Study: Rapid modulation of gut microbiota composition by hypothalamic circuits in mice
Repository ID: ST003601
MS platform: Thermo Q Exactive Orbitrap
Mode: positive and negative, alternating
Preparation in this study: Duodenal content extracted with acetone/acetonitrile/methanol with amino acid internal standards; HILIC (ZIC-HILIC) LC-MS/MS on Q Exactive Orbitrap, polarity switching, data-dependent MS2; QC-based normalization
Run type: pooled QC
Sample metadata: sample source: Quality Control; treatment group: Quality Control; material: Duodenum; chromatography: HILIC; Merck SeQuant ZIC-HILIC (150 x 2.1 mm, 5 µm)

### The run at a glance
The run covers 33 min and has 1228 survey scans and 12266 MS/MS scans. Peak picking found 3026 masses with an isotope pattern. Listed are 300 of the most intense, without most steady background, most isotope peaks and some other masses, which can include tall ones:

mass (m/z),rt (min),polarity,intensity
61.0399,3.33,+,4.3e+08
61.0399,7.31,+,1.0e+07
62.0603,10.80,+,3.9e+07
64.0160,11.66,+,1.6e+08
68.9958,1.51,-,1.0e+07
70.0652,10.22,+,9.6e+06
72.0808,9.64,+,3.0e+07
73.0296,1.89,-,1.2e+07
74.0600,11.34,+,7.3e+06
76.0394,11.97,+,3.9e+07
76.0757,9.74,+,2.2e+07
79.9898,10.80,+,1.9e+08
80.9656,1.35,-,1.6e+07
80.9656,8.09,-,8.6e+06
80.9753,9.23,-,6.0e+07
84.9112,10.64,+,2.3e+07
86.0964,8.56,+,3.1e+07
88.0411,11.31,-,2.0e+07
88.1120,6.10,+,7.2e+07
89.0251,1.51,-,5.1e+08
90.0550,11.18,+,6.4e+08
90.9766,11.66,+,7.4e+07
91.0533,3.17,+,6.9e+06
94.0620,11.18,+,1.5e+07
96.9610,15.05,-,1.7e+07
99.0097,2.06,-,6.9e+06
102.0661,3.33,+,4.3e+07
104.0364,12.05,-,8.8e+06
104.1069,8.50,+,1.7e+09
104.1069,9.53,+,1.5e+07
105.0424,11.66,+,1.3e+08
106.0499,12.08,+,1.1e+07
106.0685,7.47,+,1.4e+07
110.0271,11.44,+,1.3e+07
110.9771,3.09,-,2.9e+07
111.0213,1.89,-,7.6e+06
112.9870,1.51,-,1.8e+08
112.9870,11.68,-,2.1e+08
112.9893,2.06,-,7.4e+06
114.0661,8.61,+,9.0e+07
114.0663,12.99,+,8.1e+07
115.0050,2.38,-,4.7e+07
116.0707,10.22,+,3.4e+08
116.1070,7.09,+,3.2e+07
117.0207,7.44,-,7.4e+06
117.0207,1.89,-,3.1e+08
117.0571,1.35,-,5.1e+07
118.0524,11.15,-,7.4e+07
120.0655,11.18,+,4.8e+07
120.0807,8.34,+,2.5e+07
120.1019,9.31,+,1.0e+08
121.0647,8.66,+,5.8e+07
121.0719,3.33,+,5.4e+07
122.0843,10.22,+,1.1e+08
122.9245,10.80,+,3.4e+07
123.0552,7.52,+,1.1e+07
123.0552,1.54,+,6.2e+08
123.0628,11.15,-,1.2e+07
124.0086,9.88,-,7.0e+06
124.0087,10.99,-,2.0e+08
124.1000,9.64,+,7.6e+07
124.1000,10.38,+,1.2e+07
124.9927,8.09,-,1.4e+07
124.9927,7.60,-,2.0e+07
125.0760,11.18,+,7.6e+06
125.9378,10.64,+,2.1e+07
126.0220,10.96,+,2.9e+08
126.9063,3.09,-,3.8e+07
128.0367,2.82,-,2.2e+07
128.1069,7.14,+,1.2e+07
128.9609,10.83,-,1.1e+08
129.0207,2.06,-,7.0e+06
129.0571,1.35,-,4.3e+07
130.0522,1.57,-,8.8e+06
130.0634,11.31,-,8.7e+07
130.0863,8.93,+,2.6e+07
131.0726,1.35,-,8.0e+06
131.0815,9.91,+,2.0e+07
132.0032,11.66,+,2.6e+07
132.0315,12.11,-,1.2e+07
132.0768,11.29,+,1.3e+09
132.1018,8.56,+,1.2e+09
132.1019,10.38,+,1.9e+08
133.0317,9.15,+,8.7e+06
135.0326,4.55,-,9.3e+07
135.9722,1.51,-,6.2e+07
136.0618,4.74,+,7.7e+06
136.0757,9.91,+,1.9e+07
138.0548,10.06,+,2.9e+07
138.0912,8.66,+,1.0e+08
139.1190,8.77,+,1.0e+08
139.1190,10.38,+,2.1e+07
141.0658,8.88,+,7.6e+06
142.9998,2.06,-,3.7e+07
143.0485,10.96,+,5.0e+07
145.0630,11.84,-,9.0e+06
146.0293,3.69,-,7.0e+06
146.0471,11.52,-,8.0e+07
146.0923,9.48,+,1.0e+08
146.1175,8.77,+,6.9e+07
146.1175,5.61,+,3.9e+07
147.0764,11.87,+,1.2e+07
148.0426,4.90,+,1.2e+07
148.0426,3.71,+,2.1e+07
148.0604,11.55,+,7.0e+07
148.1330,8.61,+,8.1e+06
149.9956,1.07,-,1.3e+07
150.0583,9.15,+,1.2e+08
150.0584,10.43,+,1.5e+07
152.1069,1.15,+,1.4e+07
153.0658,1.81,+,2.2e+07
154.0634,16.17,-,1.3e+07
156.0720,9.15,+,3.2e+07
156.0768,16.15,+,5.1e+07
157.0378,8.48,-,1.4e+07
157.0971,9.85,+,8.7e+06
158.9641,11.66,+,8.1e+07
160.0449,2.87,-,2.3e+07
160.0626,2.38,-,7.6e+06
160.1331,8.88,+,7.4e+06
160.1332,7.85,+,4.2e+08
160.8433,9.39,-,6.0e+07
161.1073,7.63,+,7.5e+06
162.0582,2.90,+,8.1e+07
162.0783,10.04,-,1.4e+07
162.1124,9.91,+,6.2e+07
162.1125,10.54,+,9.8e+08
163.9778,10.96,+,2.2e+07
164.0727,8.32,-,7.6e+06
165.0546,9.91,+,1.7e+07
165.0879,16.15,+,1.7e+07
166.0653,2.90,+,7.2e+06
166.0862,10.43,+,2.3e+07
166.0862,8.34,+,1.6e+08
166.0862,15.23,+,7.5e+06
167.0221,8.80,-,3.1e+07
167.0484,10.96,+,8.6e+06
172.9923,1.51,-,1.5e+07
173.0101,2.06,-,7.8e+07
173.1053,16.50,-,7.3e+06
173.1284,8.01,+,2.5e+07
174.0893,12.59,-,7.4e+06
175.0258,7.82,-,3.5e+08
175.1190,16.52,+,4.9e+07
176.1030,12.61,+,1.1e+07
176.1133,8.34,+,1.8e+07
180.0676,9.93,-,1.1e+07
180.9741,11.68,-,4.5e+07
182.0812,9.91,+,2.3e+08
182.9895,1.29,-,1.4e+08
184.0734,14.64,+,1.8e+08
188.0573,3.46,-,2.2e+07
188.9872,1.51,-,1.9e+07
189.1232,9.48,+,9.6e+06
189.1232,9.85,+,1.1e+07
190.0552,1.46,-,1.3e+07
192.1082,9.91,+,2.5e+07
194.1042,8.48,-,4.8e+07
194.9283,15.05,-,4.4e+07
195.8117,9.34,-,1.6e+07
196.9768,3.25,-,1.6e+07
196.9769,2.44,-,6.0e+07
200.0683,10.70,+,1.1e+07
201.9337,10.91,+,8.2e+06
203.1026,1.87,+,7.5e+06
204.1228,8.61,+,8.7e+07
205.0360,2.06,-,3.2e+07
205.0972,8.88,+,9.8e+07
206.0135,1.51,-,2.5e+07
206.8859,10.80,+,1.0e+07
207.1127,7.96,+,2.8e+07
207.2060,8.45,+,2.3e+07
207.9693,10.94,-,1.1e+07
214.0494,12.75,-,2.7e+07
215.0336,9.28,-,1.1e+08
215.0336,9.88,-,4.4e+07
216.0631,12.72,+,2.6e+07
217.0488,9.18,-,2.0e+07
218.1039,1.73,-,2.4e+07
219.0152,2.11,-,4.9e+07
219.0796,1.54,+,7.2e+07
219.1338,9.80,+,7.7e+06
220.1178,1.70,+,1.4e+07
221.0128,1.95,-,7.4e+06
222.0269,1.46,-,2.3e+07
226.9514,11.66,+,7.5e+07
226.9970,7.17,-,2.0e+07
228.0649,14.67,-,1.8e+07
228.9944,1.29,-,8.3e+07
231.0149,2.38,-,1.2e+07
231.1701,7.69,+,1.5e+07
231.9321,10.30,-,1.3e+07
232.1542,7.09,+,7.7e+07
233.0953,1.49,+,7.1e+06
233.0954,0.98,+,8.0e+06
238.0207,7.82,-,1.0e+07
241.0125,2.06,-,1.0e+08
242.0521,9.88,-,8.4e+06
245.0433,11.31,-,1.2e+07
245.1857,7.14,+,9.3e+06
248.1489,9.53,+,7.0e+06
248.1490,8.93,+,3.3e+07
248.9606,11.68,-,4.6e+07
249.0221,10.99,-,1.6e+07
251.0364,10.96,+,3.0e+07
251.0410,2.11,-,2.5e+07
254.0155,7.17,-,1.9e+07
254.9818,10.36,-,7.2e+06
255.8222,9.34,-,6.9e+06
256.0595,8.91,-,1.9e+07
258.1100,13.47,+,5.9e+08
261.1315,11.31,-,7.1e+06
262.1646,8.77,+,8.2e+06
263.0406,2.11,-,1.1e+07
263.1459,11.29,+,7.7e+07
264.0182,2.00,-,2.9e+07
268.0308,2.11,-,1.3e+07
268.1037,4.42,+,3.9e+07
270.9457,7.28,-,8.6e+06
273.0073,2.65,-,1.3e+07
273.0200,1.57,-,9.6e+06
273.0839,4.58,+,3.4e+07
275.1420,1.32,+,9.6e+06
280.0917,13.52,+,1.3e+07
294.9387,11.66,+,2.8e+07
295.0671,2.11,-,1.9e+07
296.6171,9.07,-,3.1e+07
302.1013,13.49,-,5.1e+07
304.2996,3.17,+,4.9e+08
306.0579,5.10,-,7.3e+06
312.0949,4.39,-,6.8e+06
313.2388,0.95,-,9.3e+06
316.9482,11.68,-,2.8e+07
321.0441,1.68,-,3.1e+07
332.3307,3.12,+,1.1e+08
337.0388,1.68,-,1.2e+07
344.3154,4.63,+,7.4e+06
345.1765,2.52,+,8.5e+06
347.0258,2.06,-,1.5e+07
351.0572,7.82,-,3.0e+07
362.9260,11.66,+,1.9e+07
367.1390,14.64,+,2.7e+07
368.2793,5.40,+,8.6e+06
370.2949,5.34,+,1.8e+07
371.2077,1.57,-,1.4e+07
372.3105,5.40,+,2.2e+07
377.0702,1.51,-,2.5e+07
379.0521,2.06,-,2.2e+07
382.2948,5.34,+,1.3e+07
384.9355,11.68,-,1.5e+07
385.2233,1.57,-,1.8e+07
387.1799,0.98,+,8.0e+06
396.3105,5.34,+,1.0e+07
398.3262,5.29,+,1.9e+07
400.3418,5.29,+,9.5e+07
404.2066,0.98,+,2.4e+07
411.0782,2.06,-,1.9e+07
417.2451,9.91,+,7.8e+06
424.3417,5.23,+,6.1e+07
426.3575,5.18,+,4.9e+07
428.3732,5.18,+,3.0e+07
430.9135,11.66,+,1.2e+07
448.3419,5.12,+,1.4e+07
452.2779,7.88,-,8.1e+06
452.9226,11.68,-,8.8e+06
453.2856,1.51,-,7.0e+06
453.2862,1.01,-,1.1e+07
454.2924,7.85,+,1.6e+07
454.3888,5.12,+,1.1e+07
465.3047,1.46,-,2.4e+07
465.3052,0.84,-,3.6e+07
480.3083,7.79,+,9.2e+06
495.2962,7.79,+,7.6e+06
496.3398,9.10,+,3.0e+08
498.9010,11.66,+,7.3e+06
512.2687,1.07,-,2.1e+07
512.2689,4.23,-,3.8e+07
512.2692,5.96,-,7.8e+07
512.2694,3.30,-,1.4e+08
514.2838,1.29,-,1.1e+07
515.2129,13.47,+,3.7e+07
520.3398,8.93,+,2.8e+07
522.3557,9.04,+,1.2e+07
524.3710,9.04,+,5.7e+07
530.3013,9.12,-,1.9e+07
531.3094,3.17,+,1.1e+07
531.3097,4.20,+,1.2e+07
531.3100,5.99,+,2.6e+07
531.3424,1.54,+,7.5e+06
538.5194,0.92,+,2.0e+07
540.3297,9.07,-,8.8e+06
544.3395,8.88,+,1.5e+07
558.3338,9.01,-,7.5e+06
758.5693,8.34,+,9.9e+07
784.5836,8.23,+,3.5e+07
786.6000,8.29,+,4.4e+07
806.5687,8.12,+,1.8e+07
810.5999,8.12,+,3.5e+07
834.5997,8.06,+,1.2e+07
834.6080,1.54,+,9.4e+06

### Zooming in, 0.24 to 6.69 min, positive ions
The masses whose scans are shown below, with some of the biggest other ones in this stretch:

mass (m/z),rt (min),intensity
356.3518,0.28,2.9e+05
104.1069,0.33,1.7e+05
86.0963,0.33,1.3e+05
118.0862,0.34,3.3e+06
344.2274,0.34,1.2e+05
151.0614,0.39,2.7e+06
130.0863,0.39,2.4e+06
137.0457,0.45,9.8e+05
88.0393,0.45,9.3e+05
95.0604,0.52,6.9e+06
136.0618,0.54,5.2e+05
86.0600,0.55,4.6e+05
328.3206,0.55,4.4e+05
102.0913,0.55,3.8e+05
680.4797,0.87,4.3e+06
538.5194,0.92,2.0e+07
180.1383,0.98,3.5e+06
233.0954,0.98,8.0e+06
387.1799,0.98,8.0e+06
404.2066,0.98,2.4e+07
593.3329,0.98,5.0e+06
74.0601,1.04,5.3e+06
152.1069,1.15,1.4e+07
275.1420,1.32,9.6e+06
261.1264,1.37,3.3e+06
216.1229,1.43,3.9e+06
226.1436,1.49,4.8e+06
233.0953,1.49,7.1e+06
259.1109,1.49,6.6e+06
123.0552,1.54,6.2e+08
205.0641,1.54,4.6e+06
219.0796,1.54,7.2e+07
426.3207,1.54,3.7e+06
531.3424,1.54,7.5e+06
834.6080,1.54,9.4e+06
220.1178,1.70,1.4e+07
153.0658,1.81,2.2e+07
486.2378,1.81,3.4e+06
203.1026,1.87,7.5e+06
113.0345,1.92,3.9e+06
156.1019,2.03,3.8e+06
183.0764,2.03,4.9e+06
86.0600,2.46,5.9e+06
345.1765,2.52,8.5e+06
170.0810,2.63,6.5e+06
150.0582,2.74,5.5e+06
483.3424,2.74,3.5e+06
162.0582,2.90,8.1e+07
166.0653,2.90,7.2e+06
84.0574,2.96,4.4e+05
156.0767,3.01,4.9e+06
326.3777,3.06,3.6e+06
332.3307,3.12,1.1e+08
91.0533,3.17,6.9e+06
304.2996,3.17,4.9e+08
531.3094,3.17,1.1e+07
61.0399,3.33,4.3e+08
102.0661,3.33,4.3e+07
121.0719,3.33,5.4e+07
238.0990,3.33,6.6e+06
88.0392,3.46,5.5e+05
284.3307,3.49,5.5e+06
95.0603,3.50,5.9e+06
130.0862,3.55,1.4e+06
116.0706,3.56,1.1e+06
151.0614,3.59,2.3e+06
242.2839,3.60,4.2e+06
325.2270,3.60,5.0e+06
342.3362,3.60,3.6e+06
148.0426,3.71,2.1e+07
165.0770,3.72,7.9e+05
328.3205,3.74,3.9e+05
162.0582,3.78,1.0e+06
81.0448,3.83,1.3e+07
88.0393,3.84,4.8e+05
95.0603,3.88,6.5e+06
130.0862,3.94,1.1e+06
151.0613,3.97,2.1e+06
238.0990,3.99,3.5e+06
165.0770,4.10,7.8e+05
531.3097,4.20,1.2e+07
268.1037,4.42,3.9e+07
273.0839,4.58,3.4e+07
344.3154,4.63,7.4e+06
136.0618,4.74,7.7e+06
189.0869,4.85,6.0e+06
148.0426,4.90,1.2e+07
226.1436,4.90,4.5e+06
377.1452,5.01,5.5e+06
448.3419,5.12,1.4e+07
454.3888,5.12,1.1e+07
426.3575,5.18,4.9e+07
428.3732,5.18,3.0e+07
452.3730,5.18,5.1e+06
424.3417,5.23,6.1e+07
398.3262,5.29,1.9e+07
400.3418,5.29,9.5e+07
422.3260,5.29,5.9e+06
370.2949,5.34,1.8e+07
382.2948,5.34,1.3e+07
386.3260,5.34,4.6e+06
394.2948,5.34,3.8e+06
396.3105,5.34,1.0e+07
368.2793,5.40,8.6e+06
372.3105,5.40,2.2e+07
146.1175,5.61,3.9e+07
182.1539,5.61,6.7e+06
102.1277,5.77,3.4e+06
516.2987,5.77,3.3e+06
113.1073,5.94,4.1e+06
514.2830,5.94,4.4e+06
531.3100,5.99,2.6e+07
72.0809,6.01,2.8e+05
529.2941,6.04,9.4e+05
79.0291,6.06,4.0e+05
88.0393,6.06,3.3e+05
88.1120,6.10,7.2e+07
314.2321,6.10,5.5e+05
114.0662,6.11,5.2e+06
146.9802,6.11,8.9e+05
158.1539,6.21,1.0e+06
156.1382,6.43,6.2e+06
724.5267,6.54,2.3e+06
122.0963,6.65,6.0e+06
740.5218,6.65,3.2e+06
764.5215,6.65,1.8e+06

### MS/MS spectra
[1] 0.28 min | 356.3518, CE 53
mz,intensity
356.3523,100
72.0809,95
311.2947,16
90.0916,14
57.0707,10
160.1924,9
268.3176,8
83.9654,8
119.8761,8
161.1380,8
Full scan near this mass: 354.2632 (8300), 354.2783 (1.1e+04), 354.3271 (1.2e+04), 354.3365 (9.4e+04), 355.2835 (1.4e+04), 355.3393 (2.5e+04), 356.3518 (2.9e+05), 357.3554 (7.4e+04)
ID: Likely formula C22H45NO2 ([M+H]+, ion C22H46NO2+). Estimated probability 0.96.
Annotated peaks:
57.0707 C4H9+
72.0809 C4H10N+
90.0916 C4H12NO+
311.2947 C20H39O2+ loss of C2H7N
356.3523 C22H46NO2+ precursor
Ranked candidates for C22H45NO2 [M+H]+:
2-(dimethylamino)ethyl octadecanoate, CCCCCCCCCCCCCCCCCC(=O)OCCN(C)C (28%)
1-(dimethylamino)ethyl octadecanoate, CCCCCCCCCCCCCCCCCC(=O)OC(C)N(C)C (4%)
not listed (68%)

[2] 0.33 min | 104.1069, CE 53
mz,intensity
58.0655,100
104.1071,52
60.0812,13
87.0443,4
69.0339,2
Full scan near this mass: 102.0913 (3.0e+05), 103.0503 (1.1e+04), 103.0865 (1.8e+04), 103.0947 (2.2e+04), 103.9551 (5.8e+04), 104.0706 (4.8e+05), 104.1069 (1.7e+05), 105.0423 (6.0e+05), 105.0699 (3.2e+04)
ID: Composition C5H14NO+; not identified further. Estimated probability 1.00. Class: Organonitrogen compounds.
Annotated peaks:
58.0655 C3H8N+ loss of C2H6O
60.0812 C3H10N+ loss of C2H4O
104.1071 C5H14NO+ precursor

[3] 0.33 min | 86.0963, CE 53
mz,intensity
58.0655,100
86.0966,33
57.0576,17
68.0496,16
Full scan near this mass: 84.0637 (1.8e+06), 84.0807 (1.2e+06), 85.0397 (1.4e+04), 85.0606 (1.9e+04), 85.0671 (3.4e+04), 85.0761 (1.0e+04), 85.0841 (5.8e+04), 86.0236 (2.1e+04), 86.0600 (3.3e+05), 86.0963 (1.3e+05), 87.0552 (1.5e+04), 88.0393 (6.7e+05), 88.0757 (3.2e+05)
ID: Composition C5H12N+; not identified further. May be an in-source fragment. Estimated probability 0.99.
Annotated peaks:
58.0655 C3H8N+ loss of C2H4
86.0966 C5H12N+ precursor

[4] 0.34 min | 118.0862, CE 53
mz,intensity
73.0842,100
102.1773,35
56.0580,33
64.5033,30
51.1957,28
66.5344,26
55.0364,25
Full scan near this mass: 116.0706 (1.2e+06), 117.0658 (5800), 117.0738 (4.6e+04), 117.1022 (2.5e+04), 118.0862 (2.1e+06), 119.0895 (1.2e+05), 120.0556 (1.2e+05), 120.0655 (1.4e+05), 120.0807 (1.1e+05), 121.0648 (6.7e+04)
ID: Composition C5H12NO2+; not identified further. Much of the strong signal is not assigned to this ion.

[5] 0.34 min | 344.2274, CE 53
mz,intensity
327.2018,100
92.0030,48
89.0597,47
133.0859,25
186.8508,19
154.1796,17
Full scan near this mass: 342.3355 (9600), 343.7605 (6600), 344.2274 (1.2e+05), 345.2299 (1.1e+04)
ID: [M+NH4]+ of C14H30O8: heptaethylene glycol, OCCOCCOCCOCCOCCOCCOCCO. Estimated probability 0.93.
Annotated peaks:
89.0597 C4H9O2+ (piece *CCOCCO)
133.0859 C6H13O3+ (piece *CCOCCOCCO)
327.2018 C14H31O8+ loss of NH3
Ranked candidates for C14H30O8 [M+NH4]+:
heptaethylene glycol, OCCOCCOCCOCCOCCOCCOCCO (93%)
not listed (7%)

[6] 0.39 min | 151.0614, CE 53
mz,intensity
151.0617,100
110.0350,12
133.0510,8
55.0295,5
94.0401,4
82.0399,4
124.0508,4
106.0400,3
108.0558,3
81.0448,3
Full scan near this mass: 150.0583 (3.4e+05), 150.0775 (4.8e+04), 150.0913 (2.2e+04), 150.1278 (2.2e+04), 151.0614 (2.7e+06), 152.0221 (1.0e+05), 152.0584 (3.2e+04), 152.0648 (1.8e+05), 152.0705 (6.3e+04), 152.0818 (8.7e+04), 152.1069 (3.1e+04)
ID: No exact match. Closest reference: Hypoxanthine, O=c1[nH]cnc2[nH]cnc12 ([M+H]+ 137.0458), shifted by +14.0157 (+CH2). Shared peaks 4, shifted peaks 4. So [M+H]+ of C6H6N4O. The formula is firmer than the structure.
Annotated peaks:
55.0295 C2H3N2+ loss of C4H4N2O
81.0448 C4H5N2+ loss of C2H2N2O
82.0399 C3H4N3+ loss of C3H3NO
94.0401 C4H4N3+ loss of C2H3NO
106.0400 C5H4N3+ loss of CH3NO
108.0558 C5H6N3+ loss of HNCO
110.0350 C4H4N3O+ loss of C2H3N
124.0508 C5H6N3O+ loss of HCN
133.0510 C6H5N4+ loss of H2O
151.0617 C6H7N4O+ precursor

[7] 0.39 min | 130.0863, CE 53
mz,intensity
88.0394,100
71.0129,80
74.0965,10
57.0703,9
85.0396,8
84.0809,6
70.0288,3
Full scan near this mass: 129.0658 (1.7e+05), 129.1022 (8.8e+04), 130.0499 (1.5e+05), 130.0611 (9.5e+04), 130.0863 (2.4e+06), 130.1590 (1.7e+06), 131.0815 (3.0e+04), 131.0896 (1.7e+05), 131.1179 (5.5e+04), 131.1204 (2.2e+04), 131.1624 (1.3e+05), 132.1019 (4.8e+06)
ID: Likely formula C6H11NO2 ([M+H]+, ion C6H12NO2+). Estimated probability 0.95.
Annotated peaks:
57.0703 C4H9+ loss of C2H3NO2
71.0129 C3H3O2+ loss of C3H9N
74.0965 C4H12N+ loss of C2O2
84.0809 C5H10N+ loss of CH2O2
88.0394 C3H6NO2+ loss of C3H6
Ranked candidates for C6H11NO2 [M+H]+:
CC(C)NC(=O)C=CO (in silico) (9%)
3-propoxyprop-2-enamide, CCCOC=CC(N)=O (3%)
3-hydroxy-N-propylprop-2-enamide, CCCNC(=O)C=CO (3%)
not listed (85%)

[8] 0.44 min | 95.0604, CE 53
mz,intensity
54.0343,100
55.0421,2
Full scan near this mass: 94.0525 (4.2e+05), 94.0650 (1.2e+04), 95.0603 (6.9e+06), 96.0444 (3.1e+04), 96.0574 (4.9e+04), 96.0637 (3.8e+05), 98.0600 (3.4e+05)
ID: Composition C5H7N2+; not identified further. Estimated probability 1.00.
Annotated peaks:
54.0343 C3H4N+ loss of C2H3N

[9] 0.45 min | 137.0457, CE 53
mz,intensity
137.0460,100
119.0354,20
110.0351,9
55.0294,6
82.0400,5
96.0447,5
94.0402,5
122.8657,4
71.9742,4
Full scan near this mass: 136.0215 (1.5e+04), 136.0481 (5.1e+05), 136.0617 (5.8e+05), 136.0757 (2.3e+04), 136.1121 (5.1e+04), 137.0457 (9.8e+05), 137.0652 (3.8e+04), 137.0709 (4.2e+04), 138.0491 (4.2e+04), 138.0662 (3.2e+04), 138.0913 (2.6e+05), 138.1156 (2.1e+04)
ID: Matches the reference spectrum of Hypoxanthine. Formula C5H4N4O, ion [M+H]+, structure O=c1[nH]cnc2[nH]cnc12. Class: Organoheterocyclic compounds > Imidazopyrimidines.
Annotated peaks:
55.0294 C2H3N2+ loss of C3H2N2O
82.0400 C3H4N3+ loss of C2HNO
94.0402 C4H4N3+ loss of HNCO
110.0351 C4H4N3O+ loss of HCN
119.0354 C5H3N4+ loss of H2O
137.0460 C5H5N4O+ precursor

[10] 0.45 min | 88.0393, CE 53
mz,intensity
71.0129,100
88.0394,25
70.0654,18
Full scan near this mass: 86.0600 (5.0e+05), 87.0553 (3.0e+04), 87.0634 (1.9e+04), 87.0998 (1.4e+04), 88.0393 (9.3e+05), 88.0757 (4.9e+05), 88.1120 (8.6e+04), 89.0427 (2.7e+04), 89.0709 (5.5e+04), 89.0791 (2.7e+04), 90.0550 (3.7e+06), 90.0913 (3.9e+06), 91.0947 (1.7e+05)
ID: Composition C3H6NO2+; not identified further. Estimated probability 1.00.
Annotated peaks:
71.0129 C3H3O2+ loss of NH3
88.0394 C3H6NO2+ precursor

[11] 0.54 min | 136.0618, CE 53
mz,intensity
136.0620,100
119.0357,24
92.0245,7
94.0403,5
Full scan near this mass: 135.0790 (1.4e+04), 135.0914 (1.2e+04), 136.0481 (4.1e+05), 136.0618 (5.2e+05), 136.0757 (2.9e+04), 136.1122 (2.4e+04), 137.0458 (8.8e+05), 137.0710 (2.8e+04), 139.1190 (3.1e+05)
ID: Composition C5H6N5+; not identified further. Estimated probability 1.00.
Annotated peaks:
92.0245 C4H2N3+ loss of CH4N2
94.0403 C4H4N3+ loss of CH2N2
119.0357 C5H3N4+ loss of NH3
136.0620 C5H6N5+ precursor

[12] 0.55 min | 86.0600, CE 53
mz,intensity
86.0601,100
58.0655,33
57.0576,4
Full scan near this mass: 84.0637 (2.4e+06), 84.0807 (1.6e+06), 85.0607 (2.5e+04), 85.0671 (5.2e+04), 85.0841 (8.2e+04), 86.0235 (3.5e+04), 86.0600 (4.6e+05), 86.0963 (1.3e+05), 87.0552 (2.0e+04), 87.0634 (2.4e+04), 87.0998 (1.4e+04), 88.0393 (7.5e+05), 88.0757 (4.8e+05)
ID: Composition C4H8NO+; not identified further. Estimated probability 0.99.
Annotated peaks:
58.0655 C3H8N+ loss of CO
86.0601 C4H8NO+ precursor

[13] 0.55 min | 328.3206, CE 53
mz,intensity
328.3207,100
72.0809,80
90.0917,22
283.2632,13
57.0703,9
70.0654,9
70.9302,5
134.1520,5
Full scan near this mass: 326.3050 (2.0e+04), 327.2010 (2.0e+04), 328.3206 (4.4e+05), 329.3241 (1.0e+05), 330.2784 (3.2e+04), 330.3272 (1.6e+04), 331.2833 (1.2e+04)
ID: Likely formula C20H41NO2 ([M+H]+, ion C20H42NO2+). Estimated probability 0.98. Class: Fatty Acyls.
Annotated peaks:
57.0703 C4H9+
70.0654 C4H8N+
72.0809 C4H10N+
90.0917 C4H12NO+
283.2632 C18H35O2+ loss of C2H7N
328.3207 C20H42NO2+ precursor
Ranked candidates for C20H41NO2 [M+H]+:
2-(dimethylamino)ethyl hexadecanoate, CCCCCCCCCCCCCCCC(=O)OCCN(C)C (16%)
1-(dimethylamino)ethyl hexadecanoate, CCCCCCCCCCCCCCCC(=O)OC(C)N(C)C (9%)
not listed (75%)

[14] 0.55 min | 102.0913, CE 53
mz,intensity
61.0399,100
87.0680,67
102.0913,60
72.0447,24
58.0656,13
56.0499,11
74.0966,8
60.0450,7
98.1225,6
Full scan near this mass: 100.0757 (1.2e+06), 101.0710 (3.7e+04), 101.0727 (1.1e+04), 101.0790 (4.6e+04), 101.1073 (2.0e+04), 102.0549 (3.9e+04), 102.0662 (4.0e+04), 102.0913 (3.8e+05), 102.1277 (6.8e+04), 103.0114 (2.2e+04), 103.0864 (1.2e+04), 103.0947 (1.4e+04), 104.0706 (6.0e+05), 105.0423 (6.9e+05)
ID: Composition C5H12NO+; not identified further. Estimated probability 0.96.
Annotated peaks:
56.0499 C3H6N+ loss of C2H6O
58.0656 C3H8N+ loss of C2H4O
60.0450 C2H6NO+ loss of C3H6
72.0447 C3H6NO+ loss of C2H6
74.0966 C4H12N+ loss of CO
102.0913 C5H12NO+ precursor

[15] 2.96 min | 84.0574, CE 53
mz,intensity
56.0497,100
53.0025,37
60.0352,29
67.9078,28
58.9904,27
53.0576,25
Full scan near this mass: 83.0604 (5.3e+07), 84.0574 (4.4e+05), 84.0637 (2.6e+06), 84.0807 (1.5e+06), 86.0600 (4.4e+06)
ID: Likely formula C3H5N3 ([M+H]+, ion C3H6N3+). The spectrum may be mixed.

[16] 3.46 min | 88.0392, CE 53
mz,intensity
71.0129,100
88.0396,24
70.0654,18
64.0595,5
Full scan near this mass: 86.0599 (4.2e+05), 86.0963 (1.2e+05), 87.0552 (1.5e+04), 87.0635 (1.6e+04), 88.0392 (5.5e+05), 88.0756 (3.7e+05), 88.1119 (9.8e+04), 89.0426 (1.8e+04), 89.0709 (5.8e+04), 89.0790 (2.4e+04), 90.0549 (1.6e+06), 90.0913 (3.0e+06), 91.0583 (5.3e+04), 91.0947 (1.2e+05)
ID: Composition C3H6NO2+; not identified further. Estimated probability 1.00.
Annotated peaks:
71.0129 C3H3O2+ loss of NH3
88.0396 C3H6NO2+ precursor

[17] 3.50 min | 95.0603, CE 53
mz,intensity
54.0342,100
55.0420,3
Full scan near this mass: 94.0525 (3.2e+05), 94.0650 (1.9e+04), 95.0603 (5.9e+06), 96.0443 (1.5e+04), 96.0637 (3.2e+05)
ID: Composition C5H7N2+; not identified further. Estimated probability 1.00.
Annotated peaks:
54.0342 C3H4N+ loss of C2H3N

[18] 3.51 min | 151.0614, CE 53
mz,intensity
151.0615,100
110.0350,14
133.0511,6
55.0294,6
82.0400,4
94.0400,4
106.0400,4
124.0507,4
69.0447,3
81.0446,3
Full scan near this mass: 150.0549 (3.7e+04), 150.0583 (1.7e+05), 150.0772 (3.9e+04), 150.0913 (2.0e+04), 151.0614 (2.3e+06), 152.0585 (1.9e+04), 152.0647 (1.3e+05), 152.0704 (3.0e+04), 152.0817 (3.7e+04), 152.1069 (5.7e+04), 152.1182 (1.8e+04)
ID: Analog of Hypoxanthine (O=c1[nH]cnc2[nH]cnc12); mass difference +14.0157, +CH2. 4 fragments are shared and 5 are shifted. So [M+H]+ of C6H6N4O. The formula is firmer than the structure.
Annotated peaks:
55.0294 C2H3N2+ loss of C4H4N2O
69.0447 C3H5N2+ loss of C3H2N2O
81.0446 C4H5N2+ loss of C2H2N2O
82.0400 C3H4N3+ loss of C3H3NO
94.0400 C4H4N3+ loss of C2H3NO
106.0400 C5H4N3+ loss of CH3NO
110.0350 C4H4N3O+ loss of C2H3N
124.0507 C5H6N3O+ loss of HCN
133.0511 C6H5N4+ loss of H2O
151.0615 C6H7N4O+ precursor

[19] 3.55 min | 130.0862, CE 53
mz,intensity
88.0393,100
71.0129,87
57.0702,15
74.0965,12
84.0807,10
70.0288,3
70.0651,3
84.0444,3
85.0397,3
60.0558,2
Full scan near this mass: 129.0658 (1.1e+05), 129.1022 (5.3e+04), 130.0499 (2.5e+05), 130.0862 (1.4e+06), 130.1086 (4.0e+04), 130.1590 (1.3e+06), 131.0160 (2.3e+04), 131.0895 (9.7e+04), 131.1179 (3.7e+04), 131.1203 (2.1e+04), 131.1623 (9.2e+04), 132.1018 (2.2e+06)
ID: Likely formula C6H11NO2 ([M+H]+, ion C6H12NO2+). Estimated probability 0.95.
Annotated peaks:
57.0702 C4H9+ loss of C2H3NO2
71.0129 C3H3O2+ loss of C3H9N
74.0965 C4H12N+ loss of C2O2
84.0807 C5H10N+ loss of CH2O2
88.0393 C3H6NO2+ loss of C3H6
Ranked candidates for C6H11NO2 [M+H]+:
CC(C)NC(=O)C=CO (in silico) (9%)
3-propoxyprop-2-enamide, CCCOC=CC(N)=O (3%)
3-hydroxy-N-propylprop-2-enamide, CCCNC(=O)C=CO (3%)
not listed (85%)

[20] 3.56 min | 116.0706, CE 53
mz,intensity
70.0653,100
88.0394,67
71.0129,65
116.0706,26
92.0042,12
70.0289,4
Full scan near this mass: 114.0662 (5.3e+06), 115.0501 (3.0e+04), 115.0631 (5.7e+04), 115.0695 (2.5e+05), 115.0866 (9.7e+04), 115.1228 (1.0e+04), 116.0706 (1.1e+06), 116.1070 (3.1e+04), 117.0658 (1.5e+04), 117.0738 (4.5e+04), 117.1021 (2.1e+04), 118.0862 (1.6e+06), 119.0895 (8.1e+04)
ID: Likely formula C5H9NO2 ([M+H]+, ion C5H10NO2+). Estimated probability 0.97.
Annotated peaks:
70.0289 C3H4NO+ loss of C2H6O
70.0653 C4H8N+ loss of CH2O2
71.0129 C3H3O2+ loss of C2H7N
88.0394 C3H6NO2+ loss of C2H4
116.0706 C5H10NO2+ precursor

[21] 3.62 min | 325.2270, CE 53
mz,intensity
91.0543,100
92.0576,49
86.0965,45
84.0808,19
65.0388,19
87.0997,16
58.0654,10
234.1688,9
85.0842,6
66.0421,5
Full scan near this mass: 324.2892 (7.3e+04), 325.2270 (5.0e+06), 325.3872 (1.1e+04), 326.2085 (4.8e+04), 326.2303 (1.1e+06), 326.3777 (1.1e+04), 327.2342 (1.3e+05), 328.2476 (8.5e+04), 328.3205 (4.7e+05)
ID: [M]+ of C21H29N2O: Denatonium, CC[N+](CC)(CC(=O)Nc1c(C)cccc1C)Cc1ccccc1. Estimated probability 0.92. Class: Carboxylic acids and derivatives.
Annotated peaks:
58.0654 C3H8N+
65.0388 C5H5+
84.0808 C5H10N+
86.0965 C5H12N+
91.0543 C7H7+ benzyl/tropylium
Ranked candidates for C21H29N2O [M]+:
Denatonium, CC[N+](CC)(CC(=O)Nc1c(C)cccc1C)Cc1ccccc1 (92%)
not listed (8%)

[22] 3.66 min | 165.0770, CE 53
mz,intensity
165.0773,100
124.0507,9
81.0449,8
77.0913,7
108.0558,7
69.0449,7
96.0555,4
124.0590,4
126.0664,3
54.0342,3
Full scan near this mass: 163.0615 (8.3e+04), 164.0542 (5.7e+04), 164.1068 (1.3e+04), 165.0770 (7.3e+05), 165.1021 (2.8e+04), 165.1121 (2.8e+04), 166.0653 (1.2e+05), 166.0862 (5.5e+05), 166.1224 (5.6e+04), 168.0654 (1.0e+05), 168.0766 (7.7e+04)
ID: Composition C7H9N4O+; not identified further. Estimated probability 1.00.
Annotated peaks:
54.0342 C3H4N+ loss of C4H5N3O
69.0449 C3H5N2+ loss of C4H4N2O
81.0449 C4H5N2+ loss of C3H4N2O
96.0555 C4H6N3+ loss of C3H3NO
108.0558 C5H6N3+ loss of C2H3NO
124.0507 C5H6N3O+ loss of C2H3N
126.0664 C5H8N3O+ loss of C2HN
165.0773 C7H9N4O+ precursor

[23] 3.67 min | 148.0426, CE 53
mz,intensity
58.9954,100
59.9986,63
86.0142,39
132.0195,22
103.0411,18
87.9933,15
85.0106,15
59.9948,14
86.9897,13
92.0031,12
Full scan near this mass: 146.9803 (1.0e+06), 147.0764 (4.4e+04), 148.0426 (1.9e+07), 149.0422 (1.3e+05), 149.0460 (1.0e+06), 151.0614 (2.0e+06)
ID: Composition C5H10NO2S+; not identified further. Estimated probability 0.99.
Annotated peaks:
58.9954 C2H3S+ loss of C3H7NO2
85.0106 C4H5S+ loss of CH5NO2
86.9897 C3H3OS+ loss of C2H7NO

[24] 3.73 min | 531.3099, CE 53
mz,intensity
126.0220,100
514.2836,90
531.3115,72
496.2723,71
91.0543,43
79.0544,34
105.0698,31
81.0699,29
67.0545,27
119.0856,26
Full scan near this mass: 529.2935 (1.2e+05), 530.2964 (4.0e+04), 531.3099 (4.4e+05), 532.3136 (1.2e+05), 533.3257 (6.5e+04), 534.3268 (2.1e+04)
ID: Level 4: C26H43NO7S | [M+NH4]+.
Annotated peaks:
67.0545 C5H7+
79.0544 C6H7+
81.0699 C6H9+
91.0543 C7H7+
105.0698 C8H9+
119.0856 C9H11+
126.0220 C2H8NO3S+
496.2723 C26H42NO6S+ loss of H2O + NH3
514.2836 C26H44NO7S+ loss of NH3
531.3115 C26H47N2O7S+ precursor

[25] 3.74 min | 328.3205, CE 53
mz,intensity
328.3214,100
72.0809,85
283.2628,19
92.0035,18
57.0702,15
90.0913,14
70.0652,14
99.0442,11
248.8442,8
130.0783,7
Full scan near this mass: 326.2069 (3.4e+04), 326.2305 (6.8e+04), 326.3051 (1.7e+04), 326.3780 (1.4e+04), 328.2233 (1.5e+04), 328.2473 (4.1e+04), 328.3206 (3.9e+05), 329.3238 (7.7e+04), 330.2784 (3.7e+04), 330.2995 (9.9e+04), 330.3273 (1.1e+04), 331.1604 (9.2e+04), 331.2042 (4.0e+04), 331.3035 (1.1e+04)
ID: Likely formula C20H41NO2 ([M+H]+, ion C20H42NO2+). Estimated probability 0.95. Class: Fatty Acyls.
Annotated peaks:
57.0702 C4H9+
70.0652 C4H8N+
72.0809 C4H10N+
90.0913 C4H12NO+
99.0442 C5H7O2+
283.2628 C18H35O2+ loss of C2H7N
328.3214 C20H42NO2+ precursor
Ranked candidates for C20H41NO2 [M+H]+:
2-(dimethylamino)ethyl hexadecanoate, CCCCCCCCCCCCCCCC(=O)OCCN(C)C (16%)
1-(dimethylamino)ethyl hexadecanoate, CCCCCCCCCCCCCCCC(=O)OC(C)N(C)C (9%)
not listed (75%)

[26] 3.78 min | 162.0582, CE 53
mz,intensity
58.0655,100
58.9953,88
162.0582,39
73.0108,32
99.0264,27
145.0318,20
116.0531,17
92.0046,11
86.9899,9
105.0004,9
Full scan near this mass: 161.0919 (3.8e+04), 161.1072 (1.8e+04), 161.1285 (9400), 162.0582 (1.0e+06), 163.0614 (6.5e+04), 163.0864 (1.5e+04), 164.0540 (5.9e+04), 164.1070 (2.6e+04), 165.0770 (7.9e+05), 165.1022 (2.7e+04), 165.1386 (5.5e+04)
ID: Likely formula C6H11NO2S ([M+H]+, ion C6H12NO2S+). Estimated probability 0.99. Class: Carboxylic acids and derivatives.
Annotated peaks:
58.0655 C3H8N+ loss of C3H4O2S
58.9953 C2H3S+ loss of C4H9NO2
73.0108 C3H5S+ loss of C3H7NO2
86.9899 C3H3OS+ loss of C3H9NO
99.0264 C5H7S+ loss of CH5NO2
105.0004 C3H5O2S+ loss of C3H7N
116.0531 C5H10NS+ loss of CH2O2
145.0318 C6H9O2S+ loss of NH3
162.0582 C6H12NO2S+ precursor
Ranked candidates for C6H11NO2S [M+H]+:
CC1(C)NC(C(=O)O)CS1 (29%)
2-ethyl-1,3-thiazolidine-4-carboxylic acid, CCC1NC(C(=O)O)CS1 (24%)
6-methylthiomorpholine-3-carboxylic acid, CC1CNC(C(=O)O)CS1 (4%)
not listed (43%)

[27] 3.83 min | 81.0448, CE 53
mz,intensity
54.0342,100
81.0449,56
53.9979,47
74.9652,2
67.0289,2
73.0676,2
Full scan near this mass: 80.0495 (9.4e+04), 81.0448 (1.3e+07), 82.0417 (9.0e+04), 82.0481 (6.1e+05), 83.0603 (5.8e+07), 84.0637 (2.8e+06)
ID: Likely formula C4H4N2 ([M+H]+, ion C4H5N2+). Estimated probability 0.90.
Annotated peaks:
54.0342 C3H4N+ loss of HCN
81.0449 C4H5N2+ precursor

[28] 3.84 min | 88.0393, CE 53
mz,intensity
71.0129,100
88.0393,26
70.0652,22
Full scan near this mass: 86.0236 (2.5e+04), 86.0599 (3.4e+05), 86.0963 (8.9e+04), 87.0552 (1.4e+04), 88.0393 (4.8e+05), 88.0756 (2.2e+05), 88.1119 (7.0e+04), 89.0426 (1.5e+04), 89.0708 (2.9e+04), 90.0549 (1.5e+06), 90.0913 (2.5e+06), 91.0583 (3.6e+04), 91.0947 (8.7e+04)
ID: Composition C3H6NO2+; not identified further. Estimated probability 1.00.
Annotated peaks:
71.0129 C3H3O2+ loss of NH3
88.0393 C3H6NO2+ precursor

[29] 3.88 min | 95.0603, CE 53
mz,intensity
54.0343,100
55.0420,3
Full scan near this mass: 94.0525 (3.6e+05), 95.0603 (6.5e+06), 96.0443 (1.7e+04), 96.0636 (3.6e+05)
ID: Composition C5H7N2+; not identified further. Estimated probability 1.00.
Annotated peaks:
54.0343 C3H4N+ loss of C2H3N

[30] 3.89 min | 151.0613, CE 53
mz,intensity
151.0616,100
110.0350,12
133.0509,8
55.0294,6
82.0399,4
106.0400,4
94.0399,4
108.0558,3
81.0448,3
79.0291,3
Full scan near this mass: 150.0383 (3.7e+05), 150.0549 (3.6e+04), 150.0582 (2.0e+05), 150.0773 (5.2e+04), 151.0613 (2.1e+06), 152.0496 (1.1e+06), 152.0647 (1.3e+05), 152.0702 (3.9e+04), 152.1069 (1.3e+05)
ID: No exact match. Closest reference: Hypoxanthine, O=c1[nH]cnc2[nH]cnc12 ([M+H]+ 137.0458), shifted by +14.0157 (+CH2). (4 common, 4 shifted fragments) Ion C6H7N4O+, neutral C6H6N4O. The scaffold is a hypothesis.
Annotated peaks:
55.0294 C2H3N2+ loss of C4H4N2O
79.0291 C4H3N2+ loss of C2H4N2O
81.0448 C4H5N2+ loss of C2H2N2O
82.0399 C3H4N3+ loss of C3H3NO
94.0399 C4H4N3+ loss of C2H3NO
106.0400 C5H4N3+ loss of CH3NO
108.0558 C5H6N3+ loss of HNCO
110.0350 C4H4N3O+ loss of C2H3N
133.0509 C6H5N4+ loss of H2O
151.0616 C6H7N4O+ precursor

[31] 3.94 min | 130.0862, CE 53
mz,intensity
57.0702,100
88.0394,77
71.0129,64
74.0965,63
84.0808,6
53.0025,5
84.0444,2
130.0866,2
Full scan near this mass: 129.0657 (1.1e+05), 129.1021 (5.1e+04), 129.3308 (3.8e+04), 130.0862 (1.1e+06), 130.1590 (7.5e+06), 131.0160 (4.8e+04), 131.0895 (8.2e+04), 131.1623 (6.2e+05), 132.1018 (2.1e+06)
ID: Likely formula C6H11NO2 ([M+H]+, ion C6H12NO2+). Estimated probability 0.91.
Annotated peaks:
53.0025 C3HO+
57.0702 C4H9+ loss of C2H3NO2
71.0129 C3H3O2+ loss of C3H9N
74.0965 C4H12N+ loss of C2O2
84.0808 C5H10N+ loss of CH2O2
88.0394 C3H6NO2+ loss of C3H6
130.0866 C6H12NO2+ precursor
Ranked candidates for C6H11NO2 [M+H]+:
CC(C)NC(=O)C=CO (in silico) (9%)
3-propoxyprop-2-enamide, CCCOC=CC(N)=O (3%)
3-hydroxy-N-propylprop-2-enamide, CCCNC(=O)C=CO (3%)
not listed (85%)

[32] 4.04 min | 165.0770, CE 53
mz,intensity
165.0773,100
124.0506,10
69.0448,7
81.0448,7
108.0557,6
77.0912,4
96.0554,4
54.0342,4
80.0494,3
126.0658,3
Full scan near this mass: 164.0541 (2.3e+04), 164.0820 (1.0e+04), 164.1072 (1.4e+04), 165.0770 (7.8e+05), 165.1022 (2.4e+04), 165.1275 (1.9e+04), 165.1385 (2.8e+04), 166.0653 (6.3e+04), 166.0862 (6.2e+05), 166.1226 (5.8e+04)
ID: Composition C7H9N4O+; not identified further. Estimated probability 1.00. Class: Imidazopyrimidines.
Annotated peaks:
54.0342 C3H4N+ loss of C4H5N3O
69.0448 C3H5N2+ loss of C4H4N2O
80.0494 C5H6N+ loss of C2H3N3O
81.0448 C4H5N2+ loss of C3H4N2O
96.0554 C4H6N3+ loss of C3H3NO
108.0557 C5H6N3+ loss of C2H3NO
124.0506 C5H6N3O+ loss of C2H3N
126.0658 C5H8N3O+ loss of C2HN
165.0773 C7H9N4O+ precursor

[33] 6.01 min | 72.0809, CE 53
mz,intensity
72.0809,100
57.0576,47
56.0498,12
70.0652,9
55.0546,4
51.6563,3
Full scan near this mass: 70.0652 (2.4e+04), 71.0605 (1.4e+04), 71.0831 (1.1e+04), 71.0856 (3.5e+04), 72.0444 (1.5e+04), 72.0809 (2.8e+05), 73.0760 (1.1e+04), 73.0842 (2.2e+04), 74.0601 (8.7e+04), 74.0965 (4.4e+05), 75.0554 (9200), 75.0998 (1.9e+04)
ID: Composition C4H10N+; not identified further. May be an in-source fragment. Estimated probability 1.00.
Annotated peaks:
55.0546 C4H7+ loss of NH3
56.0498 C3H6N+ loss of CH4
72.0809 C4H10N+ precursor

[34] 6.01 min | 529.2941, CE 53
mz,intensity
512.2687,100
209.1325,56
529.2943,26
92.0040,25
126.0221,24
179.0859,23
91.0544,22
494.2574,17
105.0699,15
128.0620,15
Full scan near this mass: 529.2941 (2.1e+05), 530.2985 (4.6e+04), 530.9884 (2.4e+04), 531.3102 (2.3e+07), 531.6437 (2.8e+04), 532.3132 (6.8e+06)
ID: Tentative composition C26H45N2O7S+. Estimated probability 0.52.
Annotated peaks:
91.0544 C7H7+
105.0699 C8H9+
126.0221 C2H8NO3S+
128.0620 C10H8+•
494.2574 C26H40NO6S+ loss of H2O + NH3
512.2687 C26H42NO7S+ loss of NH3
529.2943 C26H45N2O7S+ precursor

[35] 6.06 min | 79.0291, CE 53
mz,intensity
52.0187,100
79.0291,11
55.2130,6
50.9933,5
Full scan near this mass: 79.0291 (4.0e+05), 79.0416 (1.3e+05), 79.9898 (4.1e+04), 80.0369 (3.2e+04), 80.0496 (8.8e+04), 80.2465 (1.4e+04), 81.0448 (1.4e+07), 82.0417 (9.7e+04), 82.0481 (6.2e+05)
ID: Likely formula C4H2N2 ([M+H]+, ion C4H3N2+). Estimated probability 0.87.
Annotated peaks:
52.0187 C3H2N+ loss of HCN
79.0291 C4H3N2+ precursor

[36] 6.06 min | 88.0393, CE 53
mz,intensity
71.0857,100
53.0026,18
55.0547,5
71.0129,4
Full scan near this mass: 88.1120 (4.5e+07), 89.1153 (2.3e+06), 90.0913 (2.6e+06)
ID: Composition C3H6NO2+; not identified further. Much of the strong signal is not assigned to this ion. The spectrum may be mixed.

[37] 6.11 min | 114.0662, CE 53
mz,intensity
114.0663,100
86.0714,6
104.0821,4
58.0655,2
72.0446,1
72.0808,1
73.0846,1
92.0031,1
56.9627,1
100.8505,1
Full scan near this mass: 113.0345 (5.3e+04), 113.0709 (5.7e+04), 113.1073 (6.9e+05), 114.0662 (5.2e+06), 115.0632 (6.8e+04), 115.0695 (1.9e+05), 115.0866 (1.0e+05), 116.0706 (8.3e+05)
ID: [M+H]+ of C4H7N3O; best candidate, uncertain: Creatinine, CN1CC(=O)NC1=N. Estimated probability 0.57.
Annotated peaks:
58.0655 C3H8N+ loss of CN2O
72.0446 C3H6NO+ loss of CH2N2
86.0714 C3H8N3+ loss of CO
114.0663 C4H8N3O+ precursor
Ranked candidates:
Creatinine, CN1CC(=O)NC1=N as [M+H]+ (57%)
Creatine, CN(CC(=O)O)C(=N)N as [M+H-H2O]+ (12%)
not listed (31%)

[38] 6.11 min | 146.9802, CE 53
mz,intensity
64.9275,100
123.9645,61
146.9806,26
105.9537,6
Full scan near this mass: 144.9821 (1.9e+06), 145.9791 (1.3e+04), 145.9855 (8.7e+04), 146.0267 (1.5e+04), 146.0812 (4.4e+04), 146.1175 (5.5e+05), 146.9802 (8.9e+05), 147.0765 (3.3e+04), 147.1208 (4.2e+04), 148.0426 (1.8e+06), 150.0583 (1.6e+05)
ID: Likely inorganic or metal-containing ion. Estimated probability 0.80.

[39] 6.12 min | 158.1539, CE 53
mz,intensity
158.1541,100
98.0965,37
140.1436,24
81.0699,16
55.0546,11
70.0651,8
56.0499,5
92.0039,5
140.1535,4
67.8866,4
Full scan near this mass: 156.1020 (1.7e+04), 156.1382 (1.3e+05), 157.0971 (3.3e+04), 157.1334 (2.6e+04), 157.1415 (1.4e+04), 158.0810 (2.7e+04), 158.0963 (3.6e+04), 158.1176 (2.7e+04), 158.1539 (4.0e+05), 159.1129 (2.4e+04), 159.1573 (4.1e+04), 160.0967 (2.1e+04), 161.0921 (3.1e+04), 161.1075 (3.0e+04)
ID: [M+H]+ of C9H19NO; best candidate, uncertain: Pinidinol, CC(O)CC1CCCC(C)N1. Estimated probability 0.67. Class: Piperidines.
Annotated peaks:
55.0546 C4H7+ loss of C5H13NO
56.0499 C3H6N+ loss of C6H14O
70.0651 C4H8N+ loss of C5H12O
81.0699 C6H9+
98.0965 C6H12N+ loss of C3H8O
140.1436 C9H18N+ loss of H2O
158.1541 C9H20NO+ precursor
Ranked candidates for C9H19NO [M+H]+:
Pinidinol, CC(O)CC1CCCC(C)N1 (67%)
1-(azepan-2-yl)propan-2-ol, CC(O)CC1CCCCCN1 (4%)
1-[(2R,6R)-6-methylpiperidin-2-yl]propan-1-ol, CCC(O)C1CCCC(C)N1 (4%)
not listed (25%)

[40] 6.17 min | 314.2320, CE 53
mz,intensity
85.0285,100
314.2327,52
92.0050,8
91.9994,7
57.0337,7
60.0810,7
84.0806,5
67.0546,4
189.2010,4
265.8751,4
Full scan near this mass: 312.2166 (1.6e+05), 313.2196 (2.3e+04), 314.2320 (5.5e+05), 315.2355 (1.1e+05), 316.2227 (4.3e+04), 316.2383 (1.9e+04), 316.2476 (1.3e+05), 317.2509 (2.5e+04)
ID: Tentative composition C17H32NO4+. Estimated probability 0.73.
Annotated peaks:
57.0337 C3H5O+
60.0810 C3H10N+
67.0546 C5H7+
84.0806 C5H10N+
85.0285 C4H5O2+
314.2327 C17H32NO4+ precursor

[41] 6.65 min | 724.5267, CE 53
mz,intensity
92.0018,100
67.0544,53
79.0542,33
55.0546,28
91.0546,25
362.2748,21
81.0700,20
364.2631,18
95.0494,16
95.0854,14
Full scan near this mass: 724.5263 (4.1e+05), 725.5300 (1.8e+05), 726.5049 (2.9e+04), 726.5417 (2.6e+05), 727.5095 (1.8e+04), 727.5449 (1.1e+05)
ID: Tentative composition C41H75NO7P+. This ion alone may not settle the call. Estimated probability 0.61.
Annotated peaks:
55.0546 C4H7+
67.0544 C5H7+
79.0542 C6H7+
81.0700 C6H9+
91.0546 C7H7+
95.0494 C6H7O+
95.0854 C7H11+
364.2631 C25H34NO+

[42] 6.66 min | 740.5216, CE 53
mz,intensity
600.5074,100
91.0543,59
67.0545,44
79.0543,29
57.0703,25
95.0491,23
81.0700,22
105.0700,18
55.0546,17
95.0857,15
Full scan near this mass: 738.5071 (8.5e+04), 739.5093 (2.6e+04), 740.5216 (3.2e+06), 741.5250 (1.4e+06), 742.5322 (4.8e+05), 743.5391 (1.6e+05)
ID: Composition C41H75NO8P+; not identified further. Estimated probability 0.92. Class: Glycerophospholipids.
Annotated peaks:
55.0546 C4H7+
57.0703 C4H9+
67.0545 C5H7+
79.0543 C6H7+
81.0700 C6H9+
91.0543 C7H7+
95.0491 C6H7O+
95.0857 C7H11+
105.0700 C8H9+

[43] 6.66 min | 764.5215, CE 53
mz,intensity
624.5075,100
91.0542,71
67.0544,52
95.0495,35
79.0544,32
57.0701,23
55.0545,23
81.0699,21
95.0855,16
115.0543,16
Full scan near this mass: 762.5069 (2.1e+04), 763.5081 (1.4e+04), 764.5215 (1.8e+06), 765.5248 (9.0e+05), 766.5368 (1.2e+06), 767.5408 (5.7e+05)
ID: Tentative composition C43H75NO8P+. Estimated probability 0.56.
Annotated peaks:
55.0545 C4H7+
57.0701 C4H9+
67.0544 C5H7+
79.0544 C6H7+
81.0699 C6H9+
91.0542 C7H7+
95.0495 C6H7O+
95.0855 C7H11+
115.0543 C9H7+

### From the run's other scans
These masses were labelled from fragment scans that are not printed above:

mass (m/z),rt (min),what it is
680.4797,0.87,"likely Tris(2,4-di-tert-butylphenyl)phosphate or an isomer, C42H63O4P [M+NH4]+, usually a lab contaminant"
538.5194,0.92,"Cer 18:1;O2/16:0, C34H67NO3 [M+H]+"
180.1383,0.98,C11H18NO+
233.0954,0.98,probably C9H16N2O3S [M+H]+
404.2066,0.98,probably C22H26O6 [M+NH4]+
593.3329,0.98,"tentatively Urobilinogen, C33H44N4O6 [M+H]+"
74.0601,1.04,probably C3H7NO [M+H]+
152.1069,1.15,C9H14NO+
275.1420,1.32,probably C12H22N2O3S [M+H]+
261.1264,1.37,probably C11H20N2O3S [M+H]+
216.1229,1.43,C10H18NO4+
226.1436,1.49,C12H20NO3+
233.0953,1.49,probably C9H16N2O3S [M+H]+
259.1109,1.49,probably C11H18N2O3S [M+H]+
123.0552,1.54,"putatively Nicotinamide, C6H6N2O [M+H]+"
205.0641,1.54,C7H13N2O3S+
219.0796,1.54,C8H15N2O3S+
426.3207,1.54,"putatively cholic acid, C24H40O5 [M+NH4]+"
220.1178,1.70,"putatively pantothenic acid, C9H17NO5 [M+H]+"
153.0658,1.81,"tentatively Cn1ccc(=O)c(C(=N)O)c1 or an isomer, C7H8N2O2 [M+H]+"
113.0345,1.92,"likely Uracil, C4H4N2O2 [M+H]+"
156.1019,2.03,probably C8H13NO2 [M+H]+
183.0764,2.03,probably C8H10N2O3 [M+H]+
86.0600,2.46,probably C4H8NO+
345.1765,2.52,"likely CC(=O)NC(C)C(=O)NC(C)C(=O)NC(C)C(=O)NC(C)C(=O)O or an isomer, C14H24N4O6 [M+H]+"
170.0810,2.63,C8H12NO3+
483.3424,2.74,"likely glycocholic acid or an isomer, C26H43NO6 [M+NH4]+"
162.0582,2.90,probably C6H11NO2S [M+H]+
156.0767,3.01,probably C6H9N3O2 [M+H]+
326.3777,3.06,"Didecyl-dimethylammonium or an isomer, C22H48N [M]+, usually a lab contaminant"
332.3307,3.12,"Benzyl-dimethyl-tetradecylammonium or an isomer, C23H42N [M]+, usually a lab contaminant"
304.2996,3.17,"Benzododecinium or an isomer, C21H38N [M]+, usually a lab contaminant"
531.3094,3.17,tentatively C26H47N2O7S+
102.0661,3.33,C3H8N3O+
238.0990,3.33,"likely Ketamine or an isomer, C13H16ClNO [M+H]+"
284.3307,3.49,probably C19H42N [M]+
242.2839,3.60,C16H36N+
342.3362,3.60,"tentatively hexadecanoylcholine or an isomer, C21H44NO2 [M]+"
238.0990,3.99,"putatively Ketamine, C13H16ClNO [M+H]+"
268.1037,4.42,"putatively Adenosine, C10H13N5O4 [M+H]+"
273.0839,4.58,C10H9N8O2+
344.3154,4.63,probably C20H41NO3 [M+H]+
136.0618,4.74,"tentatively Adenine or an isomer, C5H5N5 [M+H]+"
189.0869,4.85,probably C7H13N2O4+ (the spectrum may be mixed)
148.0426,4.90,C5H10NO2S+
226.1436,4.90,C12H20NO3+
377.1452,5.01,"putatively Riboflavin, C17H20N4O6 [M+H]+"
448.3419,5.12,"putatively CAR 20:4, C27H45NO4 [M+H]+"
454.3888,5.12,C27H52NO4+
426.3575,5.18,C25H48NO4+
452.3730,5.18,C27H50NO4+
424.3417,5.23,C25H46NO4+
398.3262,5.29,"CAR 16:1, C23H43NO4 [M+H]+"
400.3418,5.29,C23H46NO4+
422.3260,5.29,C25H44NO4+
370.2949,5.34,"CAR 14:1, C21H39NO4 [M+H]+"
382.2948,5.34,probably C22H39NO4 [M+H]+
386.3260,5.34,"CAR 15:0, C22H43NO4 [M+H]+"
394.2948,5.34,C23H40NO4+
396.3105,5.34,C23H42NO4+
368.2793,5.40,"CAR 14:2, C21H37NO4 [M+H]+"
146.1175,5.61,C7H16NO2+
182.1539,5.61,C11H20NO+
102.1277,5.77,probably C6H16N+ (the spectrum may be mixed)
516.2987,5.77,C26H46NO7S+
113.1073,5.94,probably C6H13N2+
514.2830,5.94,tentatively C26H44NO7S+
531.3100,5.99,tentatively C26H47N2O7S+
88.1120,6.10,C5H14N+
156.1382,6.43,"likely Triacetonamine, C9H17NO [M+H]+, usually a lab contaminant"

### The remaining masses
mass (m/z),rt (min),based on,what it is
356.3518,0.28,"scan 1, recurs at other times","probably C22H45NO2 [M+H]+ (perhaps background, or a peak's tail)"
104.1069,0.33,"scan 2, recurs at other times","C5H14NO+ (perhaps background, or a peak's tail)"
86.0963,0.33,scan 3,C5H12N+
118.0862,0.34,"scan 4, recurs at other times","probably C5H12NO2+ (the spectrum may be mixed) (perhaps background, or a peak's tail)"
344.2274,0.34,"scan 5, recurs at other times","heptaethylene glycol, C14H30O8 [M+NH4]+, usually a lab contaminant (perhaps background, or a peak's tail)"
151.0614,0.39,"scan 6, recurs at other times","probably C6H6N4O [M+H]+ (perhaps background, or a peak's tail)"
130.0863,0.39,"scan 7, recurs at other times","probably C6H11NO2 [M+H]+ (perhaps background, or a peak's tail)"
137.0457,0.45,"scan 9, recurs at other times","putatively Hypoxanthine, C5H4N4O [M+H]+ (perhaps background, or a peak's tail)"
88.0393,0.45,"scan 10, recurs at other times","C3H6NO2+ (perhaps background, or a peak's tail)"
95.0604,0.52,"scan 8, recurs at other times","C5H7N2+ (perhaps background, or a peak's tail)"
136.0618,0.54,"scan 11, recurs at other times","C5H6N5+ (perhaps background, or a peak's tail)"
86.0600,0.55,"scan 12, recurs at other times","C4H8NO+ (perhaps background, or a peak's tail)"
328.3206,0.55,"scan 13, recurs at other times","probably C20H41NO2 [M+H]+ (perhaps background, or a peak's tail)"
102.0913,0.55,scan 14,C5H12NO+
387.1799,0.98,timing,probably [M+H]+ of the molecule that gives 404.2066 (C22H26O6)
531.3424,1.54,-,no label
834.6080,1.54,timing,probably [2M+NH4]+ of the molecule that gives 426.3207 (putatively cholic acid)
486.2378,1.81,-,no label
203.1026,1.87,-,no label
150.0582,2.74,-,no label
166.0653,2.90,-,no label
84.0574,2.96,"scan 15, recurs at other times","probably C3H5N3 [M+H]+ (the spectrum may be mixed) (perhaps background, or a peak's tail)"
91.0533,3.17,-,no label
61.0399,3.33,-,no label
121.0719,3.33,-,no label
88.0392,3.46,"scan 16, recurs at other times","C3H6NO2+ (perhaps background, or a peak's tail)"
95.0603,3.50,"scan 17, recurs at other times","C5H7N2+ (perhaps background, or a peak's tail)"
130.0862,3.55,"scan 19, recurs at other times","probably C6H11NO2 [M+H]+ (perhaps background, or a peak's tail)"
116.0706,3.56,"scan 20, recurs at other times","probably C5H9NO2 [M+H]+ (perhaps background, or a peak's tail)"
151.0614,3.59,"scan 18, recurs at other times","probably C6H6N4O [M+H]+ (perhaps background, or a peak's tail)"
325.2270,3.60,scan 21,"Denatonium, C21H29N2O [M]+, usually a lab contaminant"
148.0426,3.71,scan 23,C5H10NO2S+
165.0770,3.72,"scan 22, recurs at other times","C7H9N4O+ (perhaps background, or a peak's tail)"
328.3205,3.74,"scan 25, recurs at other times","probably C20H41NO2 [M+H]+ (perhaps background, or a peak's tail)"
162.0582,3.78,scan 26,probably C6H11NO2S [M+H]+
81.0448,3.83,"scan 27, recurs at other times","probably C4H4N2 [M+H]+ (perhaps background, or a peak's tail)"
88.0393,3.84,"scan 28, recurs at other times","C3H6NO2+ (perhaps background, or a peak's tail)"
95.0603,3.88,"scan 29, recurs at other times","C5H7N2+ (perhaps background, or a peak's tail)"
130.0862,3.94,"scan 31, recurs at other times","probably C6H11NO2 [M+H]+ (perhaps background, or a peak's tail)"
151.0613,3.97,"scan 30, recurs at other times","probably C6H6N4O [M+H]+ (perhaps background, or a peak's tail)"
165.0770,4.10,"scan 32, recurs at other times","C7H9N4O+ (perhaps background, or a peak's tail)"
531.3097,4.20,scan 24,probably C26H43NO7S [M+NH4]+
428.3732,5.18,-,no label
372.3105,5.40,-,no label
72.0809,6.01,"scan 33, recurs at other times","C4H10N+ (perhaps background, or a peak's tail)"
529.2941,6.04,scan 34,tentatively C26H45N2O7S+
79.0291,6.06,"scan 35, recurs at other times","probably C4H2N2 [M+H]+ (perhaps background, or a peak's tail)"
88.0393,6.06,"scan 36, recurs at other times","probably C3H6NO2+ (the spectrum may be mixed) (perhaps background, or a peak's tail)"
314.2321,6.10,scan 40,tentatively C17H32NO4+
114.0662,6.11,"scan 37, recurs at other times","tentatively Creatinine, C4H7N3O [M+H]+ (perhaps background, or a peak's tail)"
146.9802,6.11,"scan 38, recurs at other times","probably an inorganic or metal-containing ion (perhaps background, or a peak's tail)"
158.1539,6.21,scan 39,"tentatively Pinidinol, C9H19NO [M+H]+"
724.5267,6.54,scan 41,tentatively C41H75NO7P+
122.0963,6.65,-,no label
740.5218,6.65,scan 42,C41H75NO8P+
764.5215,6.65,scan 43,tentatively C43H75NO8P+

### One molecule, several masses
- At 0.98 min, 2 masses probably come from one molecule, C22H26O6: 404.2066 [M+NH4]+ and 387.1799 [M+H]+.
- At 1.54 min, 2 masses probably come from one molecule, putatively cholic acid (C24H40O5): 426.3207 [M+NH4]+ and 834.6080 [2M+NH4]+.